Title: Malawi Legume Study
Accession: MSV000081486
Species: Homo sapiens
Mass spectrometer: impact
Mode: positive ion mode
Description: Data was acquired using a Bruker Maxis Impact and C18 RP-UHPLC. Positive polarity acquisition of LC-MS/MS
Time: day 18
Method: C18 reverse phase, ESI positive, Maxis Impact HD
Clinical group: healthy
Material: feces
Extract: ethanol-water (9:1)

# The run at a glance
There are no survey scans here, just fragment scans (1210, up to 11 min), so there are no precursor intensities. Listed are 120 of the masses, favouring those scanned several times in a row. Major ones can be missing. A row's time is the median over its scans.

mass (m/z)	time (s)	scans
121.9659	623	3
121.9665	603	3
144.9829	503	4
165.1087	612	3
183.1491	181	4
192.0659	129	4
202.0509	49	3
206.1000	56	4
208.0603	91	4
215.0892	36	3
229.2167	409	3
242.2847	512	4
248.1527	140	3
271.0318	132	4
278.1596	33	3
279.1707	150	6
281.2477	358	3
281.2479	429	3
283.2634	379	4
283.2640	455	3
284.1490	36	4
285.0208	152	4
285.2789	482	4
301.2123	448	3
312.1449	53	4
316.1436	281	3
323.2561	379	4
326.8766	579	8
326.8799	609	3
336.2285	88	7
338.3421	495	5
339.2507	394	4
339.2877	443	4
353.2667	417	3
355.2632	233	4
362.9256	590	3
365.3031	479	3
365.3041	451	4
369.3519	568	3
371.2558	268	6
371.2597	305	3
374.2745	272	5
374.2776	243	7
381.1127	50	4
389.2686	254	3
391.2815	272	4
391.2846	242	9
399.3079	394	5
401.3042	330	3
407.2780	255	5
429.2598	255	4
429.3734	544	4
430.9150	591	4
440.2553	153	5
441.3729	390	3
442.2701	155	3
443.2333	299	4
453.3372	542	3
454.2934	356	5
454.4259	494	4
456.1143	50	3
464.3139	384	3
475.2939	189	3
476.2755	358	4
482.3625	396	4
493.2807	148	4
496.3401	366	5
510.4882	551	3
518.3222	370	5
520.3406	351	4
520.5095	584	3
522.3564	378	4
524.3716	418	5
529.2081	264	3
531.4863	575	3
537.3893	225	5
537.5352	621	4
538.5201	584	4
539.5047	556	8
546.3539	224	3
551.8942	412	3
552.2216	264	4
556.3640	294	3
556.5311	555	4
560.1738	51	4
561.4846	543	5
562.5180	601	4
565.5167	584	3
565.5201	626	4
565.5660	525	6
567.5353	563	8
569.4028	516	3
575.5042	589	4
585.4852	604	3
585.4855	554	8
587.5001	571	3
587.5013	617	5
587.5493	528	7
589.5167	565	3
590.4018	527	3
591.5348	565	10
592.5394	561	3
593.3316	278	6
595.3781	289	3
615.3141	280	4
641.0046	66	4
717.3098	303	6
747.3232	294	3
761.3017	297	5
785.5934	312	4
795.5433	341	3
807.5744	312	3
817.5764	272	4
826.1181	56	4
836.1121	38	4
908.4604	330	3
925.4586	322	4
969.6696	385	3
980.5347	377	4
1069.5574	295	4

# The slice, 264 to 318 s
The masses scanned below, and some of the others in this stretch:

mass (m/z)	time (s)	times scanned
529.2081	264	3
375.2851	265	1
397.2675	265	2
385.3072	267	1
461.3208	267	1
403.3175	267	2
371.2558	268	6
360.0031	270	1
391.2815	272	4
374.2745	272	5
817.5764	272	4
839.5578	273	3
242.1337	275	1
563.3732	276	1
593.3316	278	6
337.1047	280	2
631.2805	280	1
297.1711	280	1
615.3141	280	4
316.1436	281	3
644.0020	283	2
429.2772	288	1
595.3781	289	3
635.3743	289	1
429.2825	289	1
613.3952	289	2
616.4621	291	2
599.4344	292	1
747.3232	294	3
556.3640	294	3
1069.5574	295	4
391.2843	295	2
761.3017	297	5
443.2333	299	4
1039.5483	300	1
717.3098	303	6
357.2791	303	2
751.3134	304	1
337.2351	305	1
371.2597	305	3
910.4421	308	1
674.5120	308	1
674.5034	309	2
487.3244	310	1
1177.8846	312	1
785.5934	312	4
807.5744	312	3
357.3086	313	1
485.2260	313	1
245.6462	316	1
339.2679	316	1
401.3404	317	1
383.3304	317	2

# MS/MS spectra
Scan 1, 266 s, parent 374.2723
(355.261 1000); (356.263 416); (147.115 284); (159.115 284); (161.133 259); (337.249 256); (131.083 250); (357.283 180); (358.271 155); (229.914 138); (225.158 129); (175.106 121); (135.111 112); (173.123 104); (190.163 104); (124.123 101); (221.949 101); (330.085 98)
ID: Ion formula probably C23H36NO3+. A better scan would help confirm this. Much of the strong signal is not assigned to this ion.

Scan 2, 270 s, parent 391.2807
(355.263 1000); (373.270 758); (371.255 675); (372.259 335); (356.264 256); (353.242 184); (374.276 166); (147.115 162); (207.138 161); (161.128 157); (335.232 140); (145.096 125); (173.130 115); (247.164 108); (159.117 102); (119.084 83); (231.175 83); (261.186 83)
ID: Ion formula probably C22H40NaO4+.
Peak formulas, by exact mass:
m/z 373.270 C22H38NaO3+
m/z 207.138 C13H19O2+
m/z 159.117 C12H15+

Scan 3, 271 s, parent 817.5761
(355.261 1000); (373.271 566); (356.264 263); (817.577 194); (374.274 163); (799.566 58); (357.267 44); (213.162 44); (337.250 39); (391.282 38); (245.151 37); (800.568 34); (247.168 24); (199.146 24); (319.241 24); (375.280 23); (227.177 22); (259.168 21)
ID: Ion formula probably C48H81O10+.
Peak formulas, by exact mass:
m/z 817.577 C48H81O10+ (precursor)
m/z 373.271 C24H37O3+
m/z 355.261 C24H35O2+

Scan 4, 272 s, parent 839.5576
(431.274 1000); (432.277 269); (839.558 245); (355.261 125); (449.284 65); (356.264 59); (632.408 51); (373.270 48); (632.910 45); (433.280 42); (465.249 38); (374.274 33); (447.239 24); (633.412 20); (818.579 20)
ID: Composition C48H80NaO10+; not identified further. Class: Steroids and steroid derivatives.
Peak formulas, by exact mass:
m/z 839.558 C48H80NaO10+ (precursor)
m/z 373.270 C22H38NaO3+

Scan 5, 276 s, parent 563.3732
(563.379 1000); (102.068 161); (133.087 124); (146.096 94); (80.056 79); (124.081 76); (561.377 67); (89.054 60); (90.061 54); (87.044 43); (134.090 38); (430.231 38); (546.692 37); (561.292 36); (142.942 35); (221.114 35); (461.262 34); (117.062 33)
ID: Ion formula probably C27H56NaO10+. This ion alone may not settle the call.

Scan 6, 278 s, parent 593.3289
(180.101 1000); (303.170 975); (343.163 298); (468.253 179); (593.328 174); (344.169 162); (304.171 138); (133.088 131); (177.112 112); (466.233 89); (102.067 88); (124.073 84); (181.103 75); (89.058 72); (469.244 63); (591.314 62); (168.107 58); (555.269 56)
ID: Ion C33H45N4O6+, likely [M+H]+ of C33H44N4O6; structure open. Class: Tetrapyrroles and derivatives.
Possible structures for C33H44N4O6 [M+H]+ (probability):
47% Urobilinogen, CCC1=C(C)C(Cc2[nH]c(Cc3[nH]c(CC4NC(=O)C(C)=C4CC)c(C)c3CCC(=O)O)c(CCC(=O)O)c2C)NC1=O
14% CCC1=C(C)C(Cc2[nH]c(Cc3[nH]c(CC4NC(=O)C(CC)=C4C)c(C)c3CCC(=O)O)c(CCC(=O)O)c2C)NC1=O
39% other
Peak formulas, by exact mass:
m/z 593.328 C33H45N4O6+ (precursor)
m/z 469.244 C25H33N4O5+
m/z 466.233 C26H32N3O5+
m/z 303.170 C17H23N2O3+
m/z 180.101 C10H14NO2+
m/z 102.067 C3H8N3O+

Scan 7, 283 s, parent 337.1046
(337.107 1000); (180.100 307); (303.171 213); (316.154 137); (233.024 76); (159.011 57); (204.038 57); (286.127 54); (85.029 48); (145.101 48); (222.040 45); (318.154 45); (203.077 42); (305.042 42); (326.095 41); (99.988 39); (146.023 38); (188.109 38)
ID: Composition C18H18NaO5+; not identified further. This ion alone may not settle the call.

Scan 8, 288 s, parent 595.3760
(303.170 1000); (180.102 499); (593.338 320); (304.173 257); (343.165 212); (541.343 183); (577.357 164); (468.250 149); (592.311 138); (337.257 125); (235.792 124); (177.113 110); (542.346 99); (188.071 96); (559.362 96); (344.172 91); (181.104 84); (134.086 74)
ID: [M+H]+ of C35H50N2O6; best candidate, uncertain: Trp-CA, CC(CCC(=O)NC(Cc1c[nH]c2ccccc12)C(=O)O)C1CCC2C3C(O)CC4CC(O)CCC4(C)C3CC(O)C12C. Class: Steroids and steroid derivatives. A better scan would help confirm this.
Possible structures for C35H50N2O6 [M+H]+ (probability):
61% Trp-CA, CC(CCC(=O)NC(Cc1c[nH]c2ccccc12)C(=O)O)C1CCC2C3C(O)CC4CC(O)CCC4(C)C3CC(O)C12C
3% CC(CCC(=O)n1cc(CC(N)C(=O)O)c2ccccc21)C1CCC2C3C(O)CC4CC(O)CCC4(C)C3CC(O)C12C
36% other
Peak formulas, by exact mass:
m/z 542.346 C32H48NO6+
m/z 541.343 C35H45N2O3+
m/z 343.165 C19H23N2O4+
m/z 337.257 C17H37O6+
m/z 303.170 C17H23N2O3+
m/z 188.071 C11H10NO2+
m/z 180.102 C10H14NO2+

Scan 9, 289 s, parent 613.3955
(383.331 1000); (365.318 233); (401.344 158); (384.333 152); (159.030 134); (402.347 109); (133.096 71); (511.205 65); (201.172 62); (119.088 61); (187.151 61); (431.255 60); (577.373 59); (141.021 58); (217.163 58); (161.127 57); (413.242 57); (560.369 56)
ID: Composition C33H57O10+; not identified further. A better scan would help confirm this.
Possible structures for C33H56O10 [M+H]+ (probability):
15% cholestane-3,7,12,25-tetrol-3-glucuronide, CC(CCCC(C)(C)O)C1CCC2C3C(O)CC4CC(OC5OC(C(=O)O)C(O)C(O)C5O)CCC4(C)C3CC(O)C12C
85% other
Peak formulas, by exact mass:
m/z 577.373 C33H53O8+
m/z 401.344 C27H45O2+
m/z 383.331 C27H43O+
m/z 159.030 C6H7O5+

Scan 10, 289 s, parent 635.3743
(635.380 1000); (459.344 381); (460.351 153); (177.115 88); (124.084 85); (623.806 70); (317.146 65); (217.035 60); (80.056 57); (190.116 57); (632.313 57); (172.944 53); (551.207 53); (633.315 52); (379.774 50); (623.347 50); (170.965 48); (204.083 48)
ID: Ion formula probably C33H56NaO10+. A better scan would help confirm this.

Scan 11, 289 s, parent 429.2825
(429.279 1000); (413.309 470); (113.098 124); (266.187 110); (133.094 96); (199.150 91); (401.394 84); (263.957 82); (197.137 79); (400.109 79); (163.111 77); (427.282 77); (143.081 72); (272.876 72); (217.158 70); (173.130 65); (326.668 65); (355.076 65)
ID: Not annotated.

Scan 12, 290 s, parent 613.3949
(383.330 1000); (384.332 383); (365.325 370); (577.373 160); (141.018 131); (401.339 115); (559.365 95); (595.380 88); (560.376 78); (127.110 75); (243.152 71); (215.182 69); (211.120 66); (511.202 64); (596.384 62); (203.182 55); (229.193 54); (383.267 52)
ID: Ion C33H57O10+, likely [M+H]+ of C33H56O10; structure open. A better scan would help confirm this.
Possible structures for C33H56O10 [M+H]+ (probability):
18% cholestane-3,7,12,25-tetrol-3-glucuronide, CC(CCCC(C)(C)O)C1CCC2C3C(O)CC4CC(OC5OC(C(=O)O)C(O)C(O)C5O)CCC4(C)C3CC(O)C12C
82% other
Peak formulas, by exact mass:
m/z 595.380 C33H55O9+
m/z 577.373 C33H53O8+
m/z 559.365 C33H51O7+
m/z 401.339 C27H45O2+
m/z 383.330 C27H43O+
m/z 383.267 C18H39O8+
m/z 141.018 C6H5O4+

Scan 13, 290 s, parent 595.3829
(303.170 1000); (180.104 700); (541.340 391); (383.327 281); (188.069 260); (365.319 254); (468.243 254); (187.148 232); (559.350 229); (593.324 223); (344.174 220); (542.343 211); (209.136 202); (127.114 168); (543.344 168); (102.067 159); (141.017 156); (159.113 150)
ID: Composition C33H55O9+; not identified further. A better scan would help confirm this. Much of the strong signal is not assigned to this ion.

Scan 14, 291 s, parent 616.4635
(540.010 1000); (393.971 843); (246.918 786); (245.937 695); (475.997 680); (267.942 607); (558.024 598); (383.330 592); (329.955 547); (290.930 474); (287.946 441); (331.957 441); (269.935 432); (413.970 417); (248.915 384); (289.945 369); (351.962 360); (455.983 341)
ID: Composition C30H66NO11+; not identified further. A better scan would help confirm this. Much of the strong signal is not assigned to this ion.

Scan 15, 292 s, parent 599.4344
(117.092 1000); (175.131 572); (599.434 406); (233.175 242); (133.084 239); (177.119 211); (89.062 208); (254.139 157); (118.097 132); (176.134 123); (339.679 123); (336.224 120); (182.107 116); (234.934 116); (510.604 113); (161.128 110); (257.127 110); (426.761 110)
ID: [M+H]+ of C30H62O11; best candidate, uncertain: PPG (10), CC(O)COC(C)COC(C)COC(C)COC(C)COC(C)COC(C)COC(C)COC(C)COC(C)CO.

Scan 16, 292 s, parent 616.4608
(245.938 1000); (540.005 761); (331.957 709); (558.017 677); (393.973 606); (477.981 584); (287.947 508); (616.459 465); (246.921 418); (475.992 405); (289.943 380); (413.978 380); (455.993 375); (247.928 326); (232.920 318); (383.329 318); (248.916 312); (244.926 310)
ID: Ion formula probably C30H66NO11+. A better scan would help confirm this. Much of the strong signal is not assigned to this ion.

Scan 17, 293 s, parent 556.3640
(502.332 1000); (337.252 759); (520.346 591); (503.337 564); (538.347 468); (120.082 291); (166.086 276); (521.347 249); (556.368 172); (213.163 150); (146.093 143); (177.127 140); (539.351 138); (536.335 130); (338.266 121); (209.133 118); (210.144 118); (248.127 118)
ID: [M+H]+ of C33H49NO6; probably Phe-CA, CC(CCC(=O)NC(Cc1ccccc1)C(=O)O)C1CCC2C3C(O)CC4CC(O)CCC4(C)C3CC(O)C12C or a near isomer. Class: Steroids and steroid derivatives.
Possible structures for C33H49NO6 [M+H]+ (probability):
41% Phe-CA, CC(CCC(=O)NC(Cc1ccccc1)C(=O)O)C1CCC2C3C(O)CC4CC(O)CCC4(C)C3CC(O)C12C
59% other
Peak formulas, by exact mass:
m/z 556.368 C33H50NO6+ (precursor)
m/z 520.346 C33H46NO4+
m/z 503.337 C30H47O6+
m/z 502.332 C33H44NO3+
m/z 337.252 C24H33O+
m/z 248.127 C14H18NO3+
m/z 213.163 C16H21+
m/z 209.133 C16H17+
m/z 177.127 C12H17O+
m/z 166.086 C9H12NO2+
m/z 120.082 C8H10N+

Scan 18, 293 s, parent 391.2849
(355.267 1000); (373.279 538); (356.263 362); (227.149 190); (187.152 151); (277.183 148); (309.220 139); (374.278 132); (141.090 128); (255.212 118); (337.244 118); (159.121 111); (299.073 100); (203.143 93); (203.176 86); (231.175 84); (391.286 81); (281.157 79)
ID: Composition C24H39O4+; not identified further.

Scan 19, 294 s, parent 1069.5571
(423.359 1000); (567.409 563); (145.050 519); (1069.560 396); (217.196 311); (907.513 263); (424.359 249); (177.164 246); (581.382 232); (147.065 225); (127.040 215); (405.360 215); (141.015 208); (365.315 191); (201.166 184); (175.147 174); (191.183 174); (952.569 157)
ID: Ion formula probably C54H85O21+.

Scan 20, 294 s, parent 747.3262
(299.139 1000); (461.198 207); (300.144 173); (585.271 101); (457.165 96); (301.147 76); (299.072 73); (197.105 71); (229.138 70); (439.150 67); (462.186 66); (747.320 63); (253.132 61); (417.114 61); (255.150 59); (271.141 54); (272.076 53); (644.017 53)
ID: Ion formula probably C39H47N4O11+. A better scan would help confirm this.
Possible structures for C39H46N4O11 [M+H]+ (probability):
25% C=CC1=C(C)C(=Cc2[nH]c(Cc3[nH]c(C=C4NC(=O)C(C)=C4C=C)c(C)c3CCC(=O)OCC3OC(O)C(O)C(O)C3O)c(CCC(=O)O)c2C)NC1=O
5% C=CC1=C(C)C(=Cc2[nH]c(Cc3[nH]c(C=C4NC(=O)C(C)=C4C=C)c(C)c3CCC(=O)O)c(CCC(=O)OC3OC(CO)C(O)C(O)C3O)c2C)NC1=O
70% other
Peak formulas, by exact mass:
m/z 747.320 C39H47N4O11+ (precursor)
m/z 585.271 C33H37N4O6+
m/z 462.186 C22H28N3O8+
m/z 457.165 C28H25O6+
m/z 439.150 C23H23N2O7+
m/z 417.114 C16H21N2O11+
m/z 299.139 C17H19N2O3+
m/z 272.076 C11H14NO7+
m/z 255.150 C16H19N2O+

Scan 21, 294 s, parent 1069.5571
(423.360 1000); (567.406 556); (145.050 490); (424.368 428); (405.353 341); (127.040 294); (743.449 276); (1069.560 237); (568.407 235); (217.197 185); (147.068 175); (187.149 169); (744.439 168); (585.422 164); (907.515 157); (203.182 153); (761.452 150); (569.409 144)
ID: Tentatively Soyasaponin bg, CC1=C(O)C(=O)CC(OC2CC(C)(C)CC3C4=CCC5C6(C)CCC(OC7OC(C(=O)O)C(O)C(O)C7OC7OC(CO)C(O)C(O)C7OC7OC(C)C(O)C(O)C7O)C(C)(CO)C6CCC5(C)C4(C)CCC23C)O1 or a related isomer (C54H84O21, [M+H]+).
Peak formulas, by exact mass:
m/z 1069.560 C54H85O21+ (precursor)
m/z 423.360 C30H47O+
m/z 405.353 C30H45+
m/z 187.149 C14H19+
m/z 145.050 C6H9O4+
m/z 127.040 C6H7O3+

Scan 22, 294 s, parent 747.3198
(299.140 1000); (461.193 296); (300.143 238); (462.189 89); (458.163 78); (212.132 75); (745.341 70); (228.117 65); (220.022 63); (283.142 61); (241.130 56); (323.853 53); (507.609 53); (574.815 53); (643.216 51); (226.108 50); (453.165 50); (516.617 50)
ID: Ion formula probably C39H47N4O11+. A better scan would help confirm this.
Possible structures for C39H46N4O11 [M+H]+ (probability):
25% C=CC1=C(C)C(=Cc2[nH]c(Cc3[nH]c(C=C4NC(=O)C(C)=C4C=C)c(C)c3CCC(=O)OCC3OC(O)C(O)C(O)C3O)c(CCC(=O)O)c2C)NC1=O
5% C=CC1=C(C)C(=Cc2[nH]c(Cc3[nH]c(C=C4NC(=O)C(C)=C4C=C)c(C)c3CCC(=O)O)c(CCC(=O)OC3OC(CO)C(O)C(O)C3O)c2C)NC1=O
70% other
Peak formulas, by exact mass:
m/z 643.216 C36H35O11+
m/z 299.140 C17H19N2O3+
m/z 226.108 C11H16NO4+

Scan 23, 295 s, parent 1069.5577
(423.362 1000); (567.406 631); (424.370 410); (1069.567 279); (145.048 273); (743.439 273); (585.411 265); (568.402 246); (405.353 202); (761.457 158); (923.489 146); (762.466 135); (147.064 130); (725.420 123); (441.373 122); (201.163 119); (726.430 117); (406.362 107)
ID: Tentatively Soyasaponin bg, CC1=C(O)C(=O)CC(OC2CC(C)(C)CC3C4=CCC5C6(C)CCC(OC7OC(C(=O)O)C(O)C(O)C7OC7OC(CO)C(O)C(O)C7OC7OC(C)C(O)C(O)C7O)C(C)(CO)C6CCC5(C)C4(C)CCC23C)O1 or a related isomer (C54H84O21, [M+H]+). A better scan would help confirm this.
Peak formulas, by exact mass:
m/z 1069.567 C54H85O21+ (precursor)
m/z 923.489 C44H75O20+
m/z 761.457 C35H69O17+
m/z 725.420 C31H65O18+
m/z 441.373 C30H49O2+
m/z 423.362 C30H47O+
m/z 405.353 C30H45+
m/z 201.163 C15H21+
m/z 147.064 C6H11O4+

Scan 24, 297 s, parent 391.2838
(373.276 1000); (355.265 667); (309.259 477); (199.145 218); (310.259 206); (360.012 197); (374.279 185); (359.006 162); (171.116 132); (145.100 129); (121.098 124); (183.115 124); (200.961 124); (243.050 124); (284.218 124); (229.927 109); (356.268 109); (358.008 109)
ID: Composition C24H39O4+; not identified further. Class: Steroids and steroid derivatives.
Peak formulas, by exact mass:
m/z 373.276 C24H37O3+
m/z 355.265 C24H35O2+
m/z 309.259 C23H33+
m/z 171.116 C13H15+
m/z 145.100 C11H13+

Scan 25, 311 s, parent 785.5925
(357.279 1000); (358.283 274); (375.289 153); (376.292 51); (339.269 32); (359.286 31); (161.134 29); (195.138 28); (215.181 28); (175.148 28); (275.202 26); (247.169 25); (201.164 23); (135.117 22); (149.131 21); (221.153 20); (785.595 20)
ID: Composition C48H81O8+; not identified further. Class: Steroids and steroid derivatives.
Peak formulas, by exact mass:
m/z 785.595 C48H81O8+ (precursor)
m/z 375.289 C24H39O3+
m/z 357.279 C24H37O2+

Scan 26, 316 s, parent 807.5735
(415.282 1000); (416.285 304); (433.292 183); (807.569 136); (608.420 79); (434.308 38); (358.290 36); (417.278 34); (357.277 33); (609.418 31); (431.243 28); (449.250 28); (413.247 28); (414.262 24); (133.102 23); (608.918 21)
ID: Composition C48H80NaO8+; not identified further. Class: Steroids and steroid derivatives.

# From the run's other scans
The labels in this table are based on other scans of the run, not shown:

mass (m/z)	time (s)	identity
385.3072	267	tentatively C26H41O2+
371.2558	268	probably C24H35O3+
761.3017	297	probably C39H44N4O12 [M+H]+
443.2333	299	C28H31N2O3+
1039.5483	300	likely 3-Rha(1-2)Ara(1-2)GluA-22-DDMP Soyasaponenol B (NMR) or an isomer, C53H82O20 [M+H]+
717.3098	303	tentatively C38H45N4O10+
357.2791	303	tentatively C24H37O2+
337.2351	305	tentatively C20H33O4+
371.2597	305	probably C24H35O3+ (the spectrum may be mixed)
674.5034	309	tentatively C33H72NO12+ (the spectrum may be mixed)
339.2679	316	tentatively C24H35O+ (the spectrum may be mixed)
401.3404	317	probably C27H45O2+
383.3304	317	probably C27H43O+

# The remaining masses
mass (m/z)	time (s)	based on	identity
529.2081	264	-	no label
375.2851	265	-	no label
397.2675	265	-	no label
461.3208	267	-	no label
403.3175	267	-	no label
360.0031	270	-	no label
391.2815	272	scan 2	tentatively C22H40NaO4+
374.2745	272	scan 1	tentatively C23H36NO3+ (the spectrum may be mixed)
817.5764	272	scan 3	tentatively C48H81O10+
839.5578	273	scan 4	C48H80NaO10+
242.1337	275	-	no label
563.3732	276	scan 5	tentatively C27H56NaO10+
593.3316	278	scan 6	probably C33H44N4O6 [M+H]+
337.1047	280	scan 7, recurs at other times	probably C18H18NaO5+ (perhaps background, or a peak's tail)
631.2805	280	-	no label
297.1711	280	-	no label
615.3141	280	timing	probably [M+Na]+ of the molecule that gives 593.3316 (C33H44N4O6)
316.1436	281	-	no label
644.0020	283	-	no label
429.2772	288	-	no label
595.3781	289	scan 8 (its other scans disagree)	tentatively Trp-CA, C35H50N2O6 [M+H]+
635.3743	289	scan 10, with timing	probably [M+Na]+ of the molecule that gives 613.3952 (C33H56O10)
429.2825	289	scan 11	no label
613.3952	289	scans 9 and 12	probably C33H56O10 [M+H]+
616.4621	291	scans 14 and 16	probably C30H66NO11+ (the spectrum may be mixed)
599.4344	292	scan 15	tentatively PPG (10), C30H62O11 [M+H]+, usually a lab contaminant
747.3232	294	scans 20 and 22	tentatively C39H47N4O11+
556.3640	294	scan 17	likely Phe-CA or an isomer, C33H49NO6 [M+H]+
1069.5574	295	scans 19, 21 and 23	tentatively Soyasaponin bg or an isomer, C54H84O21 [M+H]+
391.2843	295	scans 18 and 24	probably C24H39O4+
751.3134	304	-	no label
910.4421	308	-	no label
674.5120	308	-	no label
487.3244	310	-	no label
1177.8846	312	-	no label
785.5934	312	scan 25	C48H81O8+
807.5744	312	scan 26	C48H80NaO8+
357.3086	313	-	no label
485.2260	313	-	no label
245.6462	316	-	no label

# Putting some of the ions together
- At 278 s, 2 masses probably come from one molecule, C33H44N4O6: 593.3316 [M+H]+ and 615.3141 [M+Na]+.
- At 289 s, 2 masses probably come from one molecule, C33H56O10: 613.3952 [M+H]+ and 635.3743 [M+Na]+.